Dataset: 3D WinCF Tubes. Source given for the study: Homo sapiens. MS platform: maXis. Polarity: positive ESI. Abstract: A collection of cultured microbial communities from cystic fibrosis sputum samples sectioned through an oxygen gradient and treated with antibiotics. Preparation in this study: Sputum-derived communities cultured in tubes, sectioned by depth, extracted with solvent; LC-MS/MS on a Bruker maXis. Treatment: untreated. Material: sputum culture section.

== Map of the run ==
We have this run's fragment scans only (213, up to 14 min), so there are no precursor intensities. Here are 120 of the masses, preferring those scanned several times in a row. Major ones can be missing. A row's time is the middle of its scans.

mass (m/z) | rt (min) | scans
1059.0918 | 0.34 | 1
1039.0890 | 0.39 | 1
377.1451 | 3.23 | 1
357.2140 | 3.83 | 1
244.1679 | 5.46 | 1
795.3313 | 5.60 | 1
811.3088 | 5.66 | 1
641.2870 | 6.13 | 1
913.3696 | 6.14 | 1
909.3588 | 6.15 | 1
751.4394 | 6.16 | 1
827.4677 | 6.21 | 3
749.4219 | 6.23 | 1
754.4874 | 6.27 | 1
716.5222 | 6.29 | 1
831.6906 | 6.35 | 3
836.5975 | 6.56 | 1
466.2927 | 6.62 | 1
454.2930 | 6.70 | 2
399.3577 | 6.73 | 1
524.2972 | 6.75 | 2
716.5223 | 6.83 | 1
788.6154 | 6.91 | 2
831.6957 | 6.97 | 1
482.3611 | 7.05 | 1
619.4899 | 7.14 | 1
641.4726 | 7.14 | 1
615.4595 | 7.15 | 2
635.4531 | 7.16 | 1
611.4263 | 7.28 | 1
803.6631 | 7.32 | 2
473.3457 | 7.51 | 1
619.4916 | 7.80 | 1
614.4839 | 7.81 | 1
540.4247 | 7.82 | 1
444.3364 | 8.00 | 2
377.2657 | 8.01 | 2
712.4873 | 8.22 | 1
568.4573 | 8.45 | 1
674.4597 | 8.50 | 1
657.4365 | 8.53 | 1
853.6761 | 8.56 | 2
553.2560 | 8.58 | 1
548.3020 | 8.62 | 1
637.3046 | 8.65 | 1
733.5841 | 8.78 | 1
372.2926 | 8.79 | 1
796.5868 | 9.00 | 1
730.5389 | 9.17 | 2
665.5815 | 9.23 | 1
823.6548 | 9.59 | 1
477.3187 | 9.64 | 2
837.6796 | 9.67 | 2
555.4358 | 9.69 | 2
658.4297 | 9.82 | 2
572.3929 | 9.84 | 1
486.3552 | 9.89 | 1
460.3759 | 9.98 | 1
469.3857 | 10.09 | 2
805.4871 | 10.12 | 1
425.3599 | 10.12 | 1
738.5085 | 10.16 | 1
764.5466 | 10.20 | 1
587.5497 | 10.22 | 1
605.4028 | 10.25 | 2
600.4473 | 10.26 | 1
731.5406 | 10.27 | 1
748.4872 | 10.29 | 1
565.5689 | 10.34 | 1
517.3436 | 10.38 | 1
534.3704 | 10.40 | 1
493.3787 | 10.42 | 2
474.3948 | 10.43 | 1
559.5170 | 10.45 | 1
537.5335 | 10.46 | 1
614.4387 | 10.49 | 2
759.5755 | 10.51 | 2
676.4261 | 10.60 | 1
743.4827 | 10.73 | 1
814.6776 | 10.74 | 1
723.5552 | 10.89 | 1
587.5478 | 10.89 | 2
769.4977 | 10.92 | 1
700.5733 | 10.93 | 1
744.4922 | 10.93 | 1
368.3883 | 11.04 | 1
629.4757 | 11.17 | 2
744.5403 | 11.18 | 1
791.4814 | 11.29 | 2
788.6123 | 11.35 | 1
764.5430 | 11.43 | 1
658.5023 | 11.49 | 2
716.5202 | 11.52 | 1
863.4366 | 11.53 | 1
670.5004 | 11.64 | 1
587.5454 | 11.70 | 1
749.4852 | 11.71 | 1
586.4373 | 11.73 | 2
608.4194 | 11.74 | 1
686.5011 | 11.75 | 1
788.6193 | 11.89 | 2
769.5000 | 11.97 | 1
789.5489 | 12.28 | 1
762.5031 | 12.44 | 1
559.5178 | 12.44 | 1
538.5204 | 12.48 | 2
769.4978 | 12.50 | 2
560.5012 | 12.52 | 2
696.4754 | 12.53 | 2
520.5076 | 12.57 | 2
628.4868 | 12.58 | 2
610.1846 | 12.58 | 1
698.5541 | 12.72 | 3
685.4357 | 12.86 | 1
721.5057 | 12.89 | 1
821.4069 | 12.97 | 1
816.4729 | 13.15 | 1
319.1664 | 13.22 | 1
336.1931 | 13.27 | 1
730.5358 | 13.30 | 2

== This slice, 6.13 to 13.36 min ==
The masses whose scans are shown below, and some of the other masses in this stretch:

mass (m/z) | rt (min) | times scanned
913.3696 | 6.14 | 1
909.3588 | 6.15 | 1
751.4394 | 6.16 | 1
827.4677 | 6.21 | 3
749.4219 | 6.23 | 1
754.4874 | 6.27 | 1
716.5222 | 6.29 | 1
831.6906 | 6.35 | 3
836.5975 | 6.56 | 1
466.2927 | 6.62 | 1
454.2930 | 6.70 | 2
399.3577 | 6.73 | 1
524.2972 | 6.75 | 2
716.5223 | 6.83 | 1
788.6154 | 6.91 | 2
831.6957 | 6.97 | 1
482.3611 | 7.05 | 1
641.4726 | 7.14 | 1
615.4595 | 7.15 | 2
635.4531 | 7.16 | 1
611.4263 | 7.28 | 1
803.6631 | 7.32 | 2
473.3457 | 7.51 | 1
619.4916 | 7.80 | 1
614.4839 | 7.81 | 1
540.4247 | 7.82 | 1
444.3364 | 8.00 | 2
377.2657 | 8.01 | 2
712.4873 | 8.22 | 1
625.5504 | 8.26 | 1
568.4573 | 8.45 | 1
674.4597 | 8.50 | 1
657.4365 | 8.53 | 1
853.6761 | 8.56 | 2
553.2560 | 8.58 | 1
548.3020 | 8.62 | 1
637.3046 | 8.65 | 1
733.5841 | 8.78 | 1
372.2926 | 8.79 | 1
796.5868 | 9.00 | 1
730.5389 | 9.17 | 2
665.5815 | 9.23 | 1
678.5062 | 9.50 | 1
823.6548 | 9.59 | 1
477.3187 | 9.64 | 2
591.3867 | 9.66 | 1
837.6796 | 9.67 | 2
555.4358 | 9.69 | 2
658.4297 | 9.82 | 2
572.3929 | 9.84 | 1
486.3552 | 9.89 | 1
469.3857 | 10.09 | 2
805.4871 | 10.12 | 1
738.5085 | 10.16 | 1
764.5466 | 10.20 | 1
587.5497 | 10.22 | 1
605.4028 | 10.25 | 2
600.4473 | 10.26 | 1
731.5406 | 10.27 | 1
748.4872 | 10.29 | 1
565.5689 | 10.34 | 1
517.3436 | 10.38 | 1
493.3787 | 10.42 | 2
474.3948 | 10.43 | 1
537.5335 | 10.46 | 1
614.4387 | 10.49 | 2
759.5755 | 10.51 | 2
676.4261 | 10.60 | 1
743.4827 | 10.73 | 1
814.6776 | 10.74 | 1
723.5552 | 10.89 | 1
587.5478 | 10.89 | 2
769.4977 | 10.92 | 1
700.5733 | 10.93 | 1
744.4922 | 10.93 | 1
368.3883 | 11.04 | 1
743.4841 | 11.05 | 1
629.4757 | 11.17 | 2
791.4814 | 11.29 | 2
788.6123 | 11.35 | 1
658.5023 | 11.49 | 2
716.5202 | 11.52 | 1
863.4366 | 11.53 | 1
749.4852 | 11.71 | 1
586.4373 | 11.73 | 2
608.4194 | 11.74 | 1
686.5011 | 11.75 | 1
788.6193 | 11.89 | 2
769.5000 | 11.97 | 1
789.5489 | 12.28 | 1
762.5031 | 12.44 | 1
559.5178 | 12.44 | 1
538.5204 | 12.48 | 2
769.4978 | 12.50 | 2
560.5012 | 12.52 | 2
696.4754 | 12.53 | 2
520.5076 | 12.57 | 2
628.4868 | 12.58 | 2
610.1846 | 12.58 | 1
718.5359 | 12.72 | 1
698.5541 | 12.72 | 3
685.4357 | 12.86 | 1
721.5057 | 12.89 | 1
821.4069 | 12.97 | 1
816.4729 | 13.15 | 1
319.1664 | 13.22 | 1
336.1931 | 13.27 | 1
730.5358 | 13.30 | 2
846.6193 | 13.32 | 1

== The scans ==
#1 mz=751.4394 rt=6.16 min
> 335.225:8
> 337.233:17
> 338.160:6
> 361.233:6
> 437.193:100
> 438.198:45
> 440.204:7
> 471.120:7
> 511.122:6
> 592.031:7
Formula: undetermined. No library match.

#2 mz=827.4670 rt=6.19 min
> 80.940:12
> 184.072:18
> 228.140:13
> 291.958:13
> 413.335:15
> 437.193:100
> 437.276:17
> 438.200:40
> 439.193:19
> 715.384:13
Formula: undetermined. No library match.

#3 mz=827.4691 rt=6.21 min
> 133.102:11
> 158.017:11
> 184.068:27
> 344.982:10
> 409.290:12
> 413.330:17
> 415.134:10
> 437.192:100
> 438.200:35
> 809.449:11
Low-mass fragments fit 133.102 C10H13+. Formula: undetermined. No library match.

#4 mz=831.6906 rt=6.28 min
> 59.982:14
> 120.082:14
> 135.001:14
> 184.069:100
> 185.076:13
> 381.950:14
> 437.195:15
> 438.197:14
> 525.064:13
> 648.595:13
Best ion formula, uncertain: C47H96N2O7P+. This scan alone may not settle the call.

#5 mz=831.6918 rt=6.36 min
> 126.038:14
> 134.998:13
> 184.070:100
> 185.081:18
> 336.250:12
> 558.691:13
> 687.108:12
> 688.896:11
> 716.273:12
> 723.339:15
Best ion formula, uncertain: C47H96N2O7P+. This scan alone may not settle the call.

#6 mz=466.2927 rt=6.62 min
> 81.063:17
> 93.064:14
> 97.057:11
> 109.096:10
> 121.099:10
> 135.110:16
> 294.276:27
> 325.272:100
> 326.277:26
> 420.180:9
Fragments are those of a lysophosphatidylethanolamine. Mass fits LPE 17:1, C22H44NO7P, as [M+H]+. The chain is known only by its carbons and double bonds.
Peak assignments:
  325.272 C20H37O3+
  294.276 C19H36NO+

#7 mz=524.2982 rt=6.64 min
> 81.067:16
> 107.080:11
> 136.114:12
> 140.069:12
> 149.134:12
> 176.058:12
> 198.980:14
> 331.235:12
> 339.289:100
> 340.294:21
Tentatively the lipid LPS 18:1 (C24H46NO9P, [M+H]+). (p = 0.57).
Peak assignments:
  339.289 C21H39O3+
  198.980 C7H4O5P+
  140.069 C7H10NO2+

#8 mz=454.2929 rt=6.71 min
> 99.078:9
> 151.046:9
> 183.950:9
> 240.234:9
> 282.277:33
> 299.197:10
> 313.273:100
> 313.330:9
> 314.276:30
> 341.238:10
Fragments are those of a lysophosphatidylethanolamine. Mass fits LPE 16:0, C21H44NO7P, as [M+H]+.
Peak assignments:
  313.273 C19H37O3+
  299.197 C13H32O5P+
  282.277 C18H36NO+

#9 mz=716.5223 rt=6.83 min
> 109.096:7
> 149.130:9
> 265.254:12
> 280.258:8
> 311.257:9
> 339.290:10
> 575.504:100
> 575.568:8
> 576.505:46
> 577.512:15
[M+H]+ of PE 34:2, C39H74NO8P (rule-based lipid annotation).
Peak assignments:
  575.504 C37H67O4+
  311.257 C19H35O3+

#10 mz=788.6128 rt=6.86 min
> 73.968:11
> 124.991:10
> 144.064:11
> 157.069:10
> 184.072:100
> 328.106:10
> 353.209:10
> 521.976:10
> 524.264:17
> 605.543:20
[M+H]+ of PC 36:1, C44H86NO8P (rule-based lipid annotation).

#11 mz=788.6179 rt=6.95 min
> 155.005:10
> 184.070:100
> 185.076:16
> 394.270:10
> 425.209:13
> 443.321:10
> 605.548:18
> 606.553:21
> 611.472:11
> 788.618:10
Best ion formula, uncertain: C44H87NO8P+.

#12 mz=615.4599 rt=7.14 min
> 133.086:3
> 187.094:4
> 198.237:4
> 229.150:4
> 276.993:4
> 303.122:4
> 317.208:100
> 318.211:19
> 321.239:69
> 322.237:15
Best ion formula, uncertain: C36H64NaO6+.

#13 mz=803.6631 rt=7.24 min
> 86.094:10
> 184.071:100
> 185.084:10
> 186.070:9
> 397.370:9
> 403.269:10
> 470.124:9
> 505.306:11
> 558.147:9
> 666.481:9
Best ion formula, uncertain: C45H92N2O7P+.

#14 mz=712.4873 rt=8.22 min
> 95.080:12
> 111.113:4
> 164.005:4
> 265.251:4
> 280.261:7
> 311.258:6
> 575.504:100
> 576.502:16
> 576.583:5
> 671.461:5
Best ion formula, uncertain: C37H72NNaO8P+. This spectrum alone may not be enough to confirm it. (p = 0.52).
Peak assignments:
  311.258 C19H35O3+

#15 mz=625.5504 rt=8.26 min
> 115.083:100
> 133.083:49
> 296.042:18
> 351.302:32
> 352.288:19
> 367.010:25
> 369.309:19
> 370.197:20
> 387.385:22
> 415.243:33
Best ion formula, uncertain: C37H73N2O5+.

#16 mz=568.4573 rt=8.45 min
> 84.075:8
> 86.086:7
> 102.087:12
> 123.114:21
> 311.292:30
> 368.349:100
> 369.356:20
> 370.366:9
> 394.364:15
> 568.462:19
Best ion formula, uncertain: C33H62NO6+. This scan alone may not settle the call. (p = 0.80).
Peak assignments:
  394.364 C25H48NO2+
  370.366 C23H48NO2+
  368.349 C23H46NO2+
  311.292 C20H39O2+

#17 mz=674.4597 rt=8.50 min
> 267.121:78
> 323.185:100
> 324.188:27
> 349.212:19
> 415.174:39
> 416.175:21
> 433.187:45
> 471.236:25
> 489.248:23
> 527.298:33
Likely CC(C)(C)c1cc(CCC(=O)OCC(CO)(CO)COC(=O)CCc2cc(C(C)(C)C)c(O)c(C(C)(C)C)c2)cc(C(C)(C)C)c1O (C39H60O8, [M+NH4]+). (p = 0.76).
Peak assignments:
  489.248 C27H37O8+
  433.187 C23H29O8+
  323.185 C18H27O5+
  267.121 C14H19O5+
Ranked candidates for C39H60O8 [M+NH4]+:
  CC(C)(C)c1cc(CCC(=O)OCC(CO)(CO)COC(=O)CCc2cc(C(C)(C)C)c(O)c(C(C)(C)C)c2)cc(C(C)(C)C)c1O: 76%
  something else: 24%

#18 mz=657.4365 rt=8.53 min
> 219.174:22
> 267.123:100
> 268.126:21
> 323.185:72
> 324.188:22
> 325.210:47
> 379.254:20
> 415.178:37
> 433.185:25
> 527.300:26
Elutes with scan 17, and the two masses fit one molecule, C39H60O8, as [M+NH4]+ there and [M+H]+ here. Tentatively CC(C)(C)c1cc(CCC(=O)OCC(CO)(CO)COC(=O)CCc2cc(C(C)(C)C)c(O)c(C(C)(C)C)c2)cc(C(C)(C)C)c1O (C39H60O8, [M+H]+). (p = 0.58). Likely class: Benzene and substituted derivatives. This scan alone may not settle the call.
Peak assignments:
  527.300 C31H43O7+
  433.185 C23H29O8+
  323.185 C18H27O5+
  267.123 C14H19O5+
  219.174 C15H23O+
Ranked candidates for C39H60O8 [M+H]+:
  CC(C)(C)c1cc(CCC(=O)OCC(CO)(CO)COC(=O)CCc2cc(C(C)(C)C)c(O)c(C(C)(C)C)c2)cc(C(C)(C)C)c1O: 58%
  CC(C)(C)c1cc(CCC(=O)OCC(C)(COC(=O)CCc2cc(C(C)(C)C)c(O)c(C(C)(C)C)c2)C(O)O)cc(C(C)(C)C)c1O: 5%
  something else: 37%

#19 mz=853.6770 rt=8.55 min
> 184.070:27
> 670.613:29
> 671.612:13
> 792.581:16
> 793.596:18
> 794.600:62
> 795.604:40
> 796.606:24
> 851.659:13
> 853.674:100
Probably SM 42:1;O3, C47H95N2O7P, as [M+Na]+. (p = 0.74).
Peak assignments:
  853.674 C47H95N2NaO7P+ precursor
  794.600 C44H86NNaO7P+ loss of C3H9N

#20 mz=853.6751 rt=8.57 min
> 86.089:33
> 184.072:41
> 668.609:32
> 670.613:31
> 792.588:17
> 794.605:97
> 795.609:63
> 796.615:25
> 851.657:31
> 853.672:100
Probably SM 42:1;O3, C47H95N2O7P, as [M+Na]+. (p = 0.74).
Peak assignments:
  853.672 C47H95N2NaO7P+ precursor
  796.615 C44H88NNaO7P+ loss of C3H7N
  794.605 C44H86NNaO7P+ loss of C3H9N

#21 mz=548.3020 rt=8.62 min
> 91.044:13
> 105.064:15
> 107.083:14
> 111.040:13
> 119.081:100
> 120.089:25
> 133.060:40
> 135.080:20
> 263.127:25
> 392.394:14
Best ion formula, uncertain: C34H38N5O2+. (p = 0.57).
Peak assignments:
  263.127 C16H15N4+
  135.080 C9H11O+
  119.081 C4H11N2O2+
  105.064 C3H9N2O2+

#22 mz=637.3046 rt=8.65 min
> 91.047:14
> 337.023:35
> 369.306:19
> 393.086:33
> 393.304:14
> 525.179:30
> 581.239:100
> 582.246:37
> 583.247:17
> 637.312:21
Losses from the precursor: C4H8 to 581.239. Formula: undetermined. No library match.

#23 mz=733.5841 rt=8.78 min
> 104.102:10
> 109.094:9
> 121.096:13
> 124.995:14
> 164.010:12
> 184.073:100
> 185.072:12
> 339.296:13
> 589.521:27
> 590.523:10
Best ion formula, uncertain: C40H82N2O7P+. (p = 0.57).
Peak assignments:
  164.010 C4H7NO4P+
  121.096 C4H13N2O2+

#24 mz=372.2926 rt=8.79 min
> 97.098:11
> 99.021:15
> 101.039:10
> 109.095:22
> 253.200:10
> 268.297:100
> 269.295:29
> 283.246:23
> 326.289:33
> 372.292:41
Best ion formula, uncertain: C24H38NO2+. This scan alone may not settle the call.

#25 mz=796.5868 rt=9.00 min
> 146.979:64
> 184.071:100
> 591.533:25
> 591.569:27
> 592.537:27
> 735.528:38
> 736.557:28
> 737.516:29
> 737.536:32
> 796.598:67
Ion C45H83NO8P+, likely [M+H-H2O]+ of C45H84NO9P; structure open. (p = 0.74).
Peak assignments:
  736.557 C43H79NO6P+ loss of C2H4O2
  735.528 C43H76O7P+ loss of C2H7NO
  592.537 C34H75NO4P+
  591.569 C39H75O3+
  591.533 C38H71O4+

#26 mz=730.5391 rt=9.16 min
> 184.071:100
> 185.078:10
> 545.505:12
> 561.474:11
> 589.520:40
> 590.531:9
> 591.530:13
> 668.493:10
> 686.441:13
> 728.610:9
Best ion formula, uncertain: C40H77NO8P+. (p = 0.80). Likely class: Glycerophospholipids.
Peak assignments:
  668.493 C38H71NO6P+ loss of C2H6O2
  591.530 C38H71O4+
  589.520 C38H69O4+
  545.505 C33H70O3P+

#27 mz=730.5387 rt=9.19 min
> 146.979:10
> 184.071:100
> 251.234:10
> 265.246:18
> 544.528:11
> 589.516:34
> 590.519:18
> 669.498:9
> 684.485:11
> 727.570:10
Best ion formula, uncertain: C40H77NO8P+. (p = 0.81). Likely class: Glycerophospholipids.
Peak assignments:
  589.516 C38H69O4+
  544.528 C33H70NO4+
  251.234 C17H31O+

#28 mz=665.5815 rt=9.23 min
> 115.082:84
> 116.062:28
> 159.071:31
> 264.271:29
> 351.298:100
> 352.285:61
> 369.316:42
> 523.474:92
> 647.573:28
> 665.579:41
Best ion formula, uncertain: C40H77N2O5+.

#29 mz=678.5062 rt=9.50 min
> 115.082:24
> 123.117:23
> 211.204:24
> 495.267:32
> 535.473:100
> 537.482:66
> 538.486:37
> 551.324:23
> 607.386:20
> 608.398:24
PE 31:0, C36H72NO8P, [M+H]+; phosphatidylethanolamine by its class-specific fragments. Only the total of carbons and double bonds is known.
Peak assignments:
  537.482 C34H65O4+
  535.473 C34H63O4+
  211.204 C14H27O+
  123.117 C9H15+

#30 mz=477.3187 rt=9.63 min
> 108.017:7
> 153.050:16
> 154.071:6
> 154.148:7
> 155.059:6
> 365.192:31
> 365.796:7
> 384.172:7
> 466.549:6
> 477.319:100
Best ion formula, uncertain: C26H46NaO6+. This scan alone may not settle the call.

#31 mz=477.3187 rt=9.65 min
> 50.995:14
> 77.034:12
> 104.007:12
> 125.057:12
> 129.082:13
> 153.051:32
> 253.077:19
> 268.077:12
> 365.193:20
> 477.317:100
Best ion formula, uncertain: C26H46NaO6+. This scan alone may not settle the call.

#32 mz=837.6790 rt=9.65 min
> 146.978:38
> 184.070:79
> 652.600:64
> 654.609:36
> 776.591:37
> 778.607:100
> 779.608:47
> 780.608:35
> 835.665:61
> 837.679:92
Tentatively the lipid SM 42:1;O2 (C47H95N2O6P, [M+Na]+).

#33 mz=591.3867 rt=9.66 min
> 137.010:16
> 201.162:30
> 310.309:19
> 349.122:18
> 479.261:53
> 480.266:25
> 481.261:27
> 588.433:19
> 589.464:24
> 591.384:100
Best ion formula, uncertain: C34H55O8+. This scan alone may not settle the call. Much of the strong signal is not assigned to this ion.

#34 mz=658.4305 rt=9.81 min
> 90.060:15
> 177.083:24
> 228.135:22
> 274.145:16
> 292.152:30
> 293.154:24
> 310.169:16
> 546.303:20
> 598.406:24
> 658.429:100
Best ion formula, uncertain: C36H61NNaO8+. Another ion of the same compound would help confirm this. (p = 0.64).
Peak assignments:
  658.429 C36H61NNaO8+ precursor
  598.406 C34H57NNaO6+ loss of C2H4O2
  546.303 C28H45NNaO8+
  293.154 C20H21O2+
  274.145 C16H20NO3+
  228.135 C13H19NNaO+

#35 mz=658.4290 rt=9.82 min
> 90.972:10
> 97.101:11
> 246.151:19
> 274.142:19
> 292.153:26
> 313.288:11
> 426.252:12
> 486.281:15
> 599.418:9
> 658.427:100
Best ion formula, uncertain: C36H61NNaO8+. Another ion of the same compound would help confirm this. (p = 0.65).
Peak assignments:
  658.427 C36H61NNaO8+ precursor
  486.281 C26H41NNaO6+
  97.101 C7H13+

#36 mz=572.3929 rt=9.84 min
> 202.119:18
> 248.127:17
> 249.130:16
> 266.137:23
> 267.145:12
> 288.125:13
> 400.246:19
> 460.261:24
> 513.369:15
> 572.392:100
Formula: undetermined. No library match.

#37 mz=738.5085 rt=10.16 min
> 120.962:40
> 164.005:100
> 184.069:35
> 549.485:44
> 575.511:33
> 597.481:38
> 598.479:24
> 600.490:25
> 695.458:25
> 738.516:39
Best ion formula, uncertain: C39H74NNaO8P+. This scan alone may not settle the call. (p = 0.64).
Peak assignments:
  695.458 C37H69NaO8P+ loss of C2H5N
  597.481 C37H66NaO4+

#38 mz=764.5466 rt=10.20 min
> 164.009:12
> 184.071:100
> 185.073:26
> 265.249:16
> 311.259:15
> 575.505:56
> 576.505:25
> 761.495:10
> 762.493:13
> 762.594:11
Best ion formula, uncertain: C40H79NO10P+.

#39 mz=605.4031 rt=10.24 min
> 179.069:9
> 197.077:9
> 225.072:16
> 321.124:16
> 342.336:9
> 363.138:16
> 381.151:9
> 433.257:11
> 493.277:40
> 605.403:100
Best ion formula, uncertain: C33H58NaO8+. This scan alone may not settle the call.

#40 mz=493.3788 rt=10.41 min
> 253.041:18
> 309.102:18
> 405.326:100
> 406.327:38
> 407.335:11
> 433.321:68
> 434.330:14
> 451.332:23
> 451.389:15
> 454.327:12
Losses from the precursor: C3H6 to 451.332. Formula: undetermined. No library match.

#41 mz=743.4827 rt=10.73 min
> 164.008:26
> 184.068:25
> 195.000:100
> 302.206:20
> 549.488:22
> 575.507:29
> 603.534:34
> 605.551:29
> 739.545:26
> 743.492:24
Best ion formula, uncertain: C38H73NaO10P+.
Peak assignments:
  603.534 C37H72NaO4+

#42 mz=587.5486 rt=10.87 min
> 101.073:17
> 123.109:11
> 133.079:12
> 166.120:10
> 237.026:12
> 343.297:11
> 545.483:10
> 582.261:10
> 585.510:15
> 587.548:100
Best ion formula, uncertain: C36H72N2NaO2+. Another ion of the same compound would help confirm this.

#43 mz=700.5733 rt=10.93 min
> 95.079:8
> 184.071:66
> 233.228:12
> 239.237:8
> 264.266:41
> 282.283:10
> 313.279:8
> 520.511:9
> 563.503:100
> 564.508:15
The fragments point to hexosylceramide: HexCer 18:1;O2/16:0, C40H77NO8, [M+H]+.
Peak assignments:
  563.503 C36H67O4+
  520.511 C34H66NO2+
  264.266 C18H34N+
  239.237 C16H31O+

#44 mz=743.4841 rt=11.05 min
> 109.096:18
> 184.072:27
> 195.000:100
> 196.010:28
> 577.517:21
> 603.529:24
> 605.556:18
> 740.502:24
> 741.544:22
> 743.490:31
Best ion formula, uncertain: C38H73NaO10P+. (p = 0.57).
Peak assignments:
  603.529 C37H72NaO4+

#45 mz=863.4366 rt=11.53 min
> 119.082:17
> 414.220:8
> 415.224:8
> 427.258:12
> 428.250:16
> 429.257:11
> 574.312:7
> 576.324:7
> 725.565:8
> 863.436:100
Formula: undetermined. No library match.

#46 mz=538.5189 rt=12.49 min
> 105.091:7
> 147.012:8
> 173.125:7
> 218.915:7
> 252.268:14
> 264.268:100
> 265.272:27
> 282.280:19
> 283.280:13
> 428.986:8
ceramide; Cer 18:1;O2/16:0; C34H67NO3; [M+H]+. Double-bond positions are not determined.
Peak assignments:
  282.280 C18H36NO+
  264.268 C18H34N+
  252.268 C17H34N+
  105.091 C5H13O2+

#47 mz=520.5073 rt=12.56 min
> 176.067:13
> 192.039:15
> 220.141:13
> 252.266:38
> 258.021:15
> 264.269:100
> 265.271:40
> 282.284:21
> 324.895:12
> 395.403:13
Fragments are those of a ceramide. Mass fits Cer 18:1;O2/16:0, C34H67NO3, as [M+H-H2O]+.
Peak assignments:
  264.269 C18H34N+
  252.266 C17H34N+

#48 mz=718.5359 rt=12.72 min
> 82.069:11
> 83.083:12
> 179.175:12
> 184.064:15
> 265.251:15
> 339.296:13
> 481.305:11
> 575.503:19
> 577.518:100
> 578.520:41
[M+H]+ of PE 34:1, C39H76NO8P (rule-based lipid annotation). Only the total of carbons and double bonds is known.
Peak assignments:
  577.518 C37H69O4+
  575.503 C37H67O4+
  265.251 C18H33O+

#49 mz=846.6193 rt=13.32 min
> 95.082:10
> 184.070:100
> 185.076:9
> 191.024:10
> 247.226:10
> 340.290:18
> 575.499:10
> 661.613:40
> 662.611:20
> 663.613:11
Level 3: PS 40:1 | C46H88NO10P | [M+H]+.
Peak assignments:
  661.613 C43H81O4+
  575.499 C37H67O4+
  247.226 C14H31O3+

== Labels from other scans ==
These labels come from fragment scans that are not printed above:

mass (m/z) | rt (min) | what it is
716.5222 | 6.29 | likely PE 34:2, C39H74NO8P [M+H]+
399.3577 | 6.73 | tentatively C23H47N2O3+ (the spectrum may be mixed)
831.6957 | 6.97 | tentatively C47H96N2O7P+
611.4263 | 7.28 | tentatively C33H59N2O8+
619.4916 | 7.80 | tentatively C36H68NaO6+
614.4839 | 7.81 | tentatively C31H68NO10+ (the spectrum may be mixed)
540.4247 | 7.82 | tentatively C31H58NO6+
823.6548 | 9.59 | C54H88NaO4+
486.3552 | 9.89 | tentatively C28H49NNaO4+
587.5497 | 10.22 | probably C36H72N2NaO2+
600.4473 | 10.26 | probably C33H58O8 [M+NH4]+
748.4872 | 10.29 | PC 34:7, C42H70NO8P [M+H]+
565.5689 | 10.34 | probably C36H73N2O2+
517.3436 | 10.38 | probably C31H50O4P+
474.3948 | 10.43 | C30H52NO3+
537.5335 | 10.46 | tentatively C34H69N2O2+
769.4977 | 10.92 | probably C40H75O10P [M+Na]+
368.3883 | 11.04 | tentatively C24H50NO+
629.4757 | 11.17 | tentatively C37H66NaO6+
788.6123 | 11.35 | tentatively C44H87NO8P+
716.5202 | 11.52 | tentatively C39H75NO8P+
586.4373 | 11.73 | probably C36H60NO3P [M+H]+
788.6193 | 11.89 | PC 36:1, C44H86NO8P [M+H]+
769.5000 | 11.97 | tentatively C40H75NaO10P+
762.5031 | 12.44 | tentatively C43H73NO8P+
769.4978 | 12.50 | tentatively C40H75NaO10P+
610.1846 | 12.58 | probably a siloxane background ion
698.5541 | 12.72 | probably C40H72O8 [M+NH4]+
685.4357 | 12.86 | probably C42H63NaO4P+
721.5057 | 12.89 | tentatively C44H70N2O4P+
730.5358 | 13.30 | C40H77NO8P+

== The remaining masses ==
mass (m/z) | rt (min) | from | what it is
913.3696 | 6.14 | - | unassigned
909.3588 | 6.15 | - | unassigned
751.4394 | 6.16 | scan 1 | unassigned
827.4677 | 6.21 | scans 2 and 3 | unassigned
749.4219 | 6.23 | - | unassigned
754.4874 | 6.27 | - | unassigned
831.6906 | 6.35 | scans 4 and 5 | tentatively C47H96N2O7P+
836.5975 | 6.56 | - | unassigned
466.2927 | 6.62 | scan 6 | LPE 17:1, C22H44NO7P [M+H]+
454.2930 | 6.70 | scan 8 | LPE 16:0, C21H44NO7P [M+H]+
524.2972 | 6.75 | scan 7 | tentatively LPS 18:1, C24H46NO9P [M+H]+
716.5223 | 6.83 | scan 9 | PE 34:2, C39H74NO8P [M+H]+
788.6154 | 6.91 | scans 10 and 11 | PC 36:1, C44H86NO8P [M+H]+
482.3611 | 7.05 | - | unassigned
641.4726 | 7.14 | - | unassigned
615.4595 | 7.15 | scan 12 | tentatively C36H64NaO6+
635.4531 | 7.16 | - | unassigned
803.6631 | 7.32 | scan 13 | tentatively C45H92N2O7P+
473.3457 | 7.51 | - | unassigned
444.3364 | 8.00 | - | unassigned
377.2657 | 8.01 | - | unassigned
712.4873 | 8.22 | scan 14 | tentatively C37H72NNaO8P+
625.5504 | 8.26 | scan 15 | tentatively C37H73N2O5+
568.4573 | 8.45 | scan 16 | tentatively C33H62NO6+
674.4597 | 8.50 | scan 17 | likely CC(C)(C)c1cc(CCC(=O)OCC(CO)(CO)COC(=O)CCc2cc(C(C)(C)C)c(O)c(C(C)(C)C)c2)cc(C(C)(C)C)c1O, C39H60O8 [M+NH4]+, usually a lab contaminant
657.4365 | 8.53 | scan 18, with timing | probably [M+H]+ of the molecule that gives 674.4597 (C39H60O8), usually a lab contaminant
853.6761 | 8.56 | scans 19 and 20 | likely SM 42:1;O3, C47H95N2O7P [M+Na]+
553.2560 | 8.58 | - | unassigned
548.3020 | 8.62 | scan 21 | tentatively C34H38N5O2+
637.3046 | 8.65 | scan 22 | unassigned
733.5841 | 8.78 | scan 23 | tentatively C40H82N2O7P+
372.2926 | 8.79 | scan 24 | tentatively C24H38NO2+
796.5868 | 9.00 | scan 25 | probably C45H84NO9P [M+H-H2O]+
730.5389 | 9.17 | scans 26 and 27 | tentatively C40H77NO8P+
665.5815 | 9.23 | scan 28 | tentatively C40H77N2O5+
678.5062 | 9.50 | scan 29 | PE 31:0, C36H72NO8P [M+H]+
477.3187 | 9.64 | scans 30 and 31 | tentatively C26H46NaO6+
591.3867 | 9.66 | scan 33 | tentatively C34H55O8+ (the spectrum may be mixed)
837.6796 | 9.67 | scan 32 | tentatively SM 42:1;O2, C47H95N2O6P [M+Na]+
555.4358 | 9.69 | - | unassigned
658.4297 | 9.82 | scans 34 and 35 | tentatively C36H61NNaO8+
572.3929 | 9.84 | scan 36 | unassigned
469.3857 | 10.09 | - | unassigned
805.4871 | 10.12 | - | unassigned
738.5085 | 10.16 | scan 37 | tentatively C39H74NNaO8P+
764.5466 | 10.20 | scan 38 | tentatively C40H79NO10P+
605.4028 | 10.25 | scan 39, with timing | probably [M+Na]+ of the molecule that gives 600.4473 (C33H58O8)
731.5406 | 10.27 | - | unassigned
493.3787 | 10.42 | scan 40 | unassigned
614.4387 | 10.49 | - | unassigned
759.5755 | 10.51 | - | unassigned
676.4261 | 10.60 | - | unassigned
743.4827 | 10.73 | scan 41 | tentatively C38H73NaO10P+
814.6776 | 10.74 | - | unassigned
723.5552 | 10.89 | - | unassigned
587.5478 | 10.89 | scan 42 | tentatively C36H72N2NaO2+
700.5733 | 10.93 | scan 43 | HexCer 18:1;O2/16:0, C40H77NO8 [M+H]+
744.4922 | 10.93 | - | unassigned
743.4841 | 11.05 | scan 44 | tentatively C38H73NaO10P+
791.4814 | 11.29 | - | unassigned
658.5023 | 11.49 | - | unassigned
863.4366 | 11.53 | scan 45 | unassigned
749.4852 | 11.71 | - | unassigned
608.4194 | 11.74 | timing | probably [M+Na]+ of the molecule that gives 586.4373 (C36H60NO3P)
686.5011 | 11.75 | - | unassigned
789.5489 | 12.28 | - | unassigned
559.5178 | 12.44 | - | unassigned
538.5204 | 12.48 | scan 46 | Cer 18:1;O2/16:0, C34H67NO3 [M+H]+
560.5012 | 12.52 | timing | probably [M+Na]+ of the molecule that gives 538.5204 (Cer 18:1;O2/16:0)
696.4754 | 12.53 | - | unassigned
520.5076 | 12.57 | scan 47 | Cer 18:1;O2/16:0, C34H67NO3 [M+H-H2O]+
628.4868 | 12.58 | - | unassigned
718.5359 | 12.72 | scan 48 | PE 34:1, C39H76NO8P [M+H]+
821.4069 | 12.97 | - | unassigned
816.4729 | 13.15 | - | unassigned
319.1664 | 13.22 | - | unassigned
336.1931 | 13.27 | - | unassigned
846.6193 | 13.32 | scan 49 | PS 40:1, C46H88NO10P [M+H]+

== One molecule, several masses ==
- At 8.50 min, 2 masses probably come from one molecule, likely CC(C)(C)c1cc(CCC(=O)OCC(CO)(CO)COC(=O)CCc2cc(C(C)(C)C)c(O)c(C(C)(C)C)c2)cc(C(C)(C)C)c1O (C39H60O8), usually a lab contaminant: 674.4597 [M+NH4]+ and 657.4365 [M+H]+.
- At 10.26 min, 2 masses probably come from one molecule, C33H58O8: 600.4473 [M+NH4]+ and 605.4028 [M+Na]+.
- At 11.73 min, 2 masses probably come from one molecule, C36H60NO3P: 586.4373 [M+H]+ and 608.4194 [M+Na]+.
- At 12.48 min, 2 masses probably come from one molecule, Cer 18:1;O2/16:0 (C34H67NO3): 538.5204 [M+H]+ and 560.5012 [M+Na]+.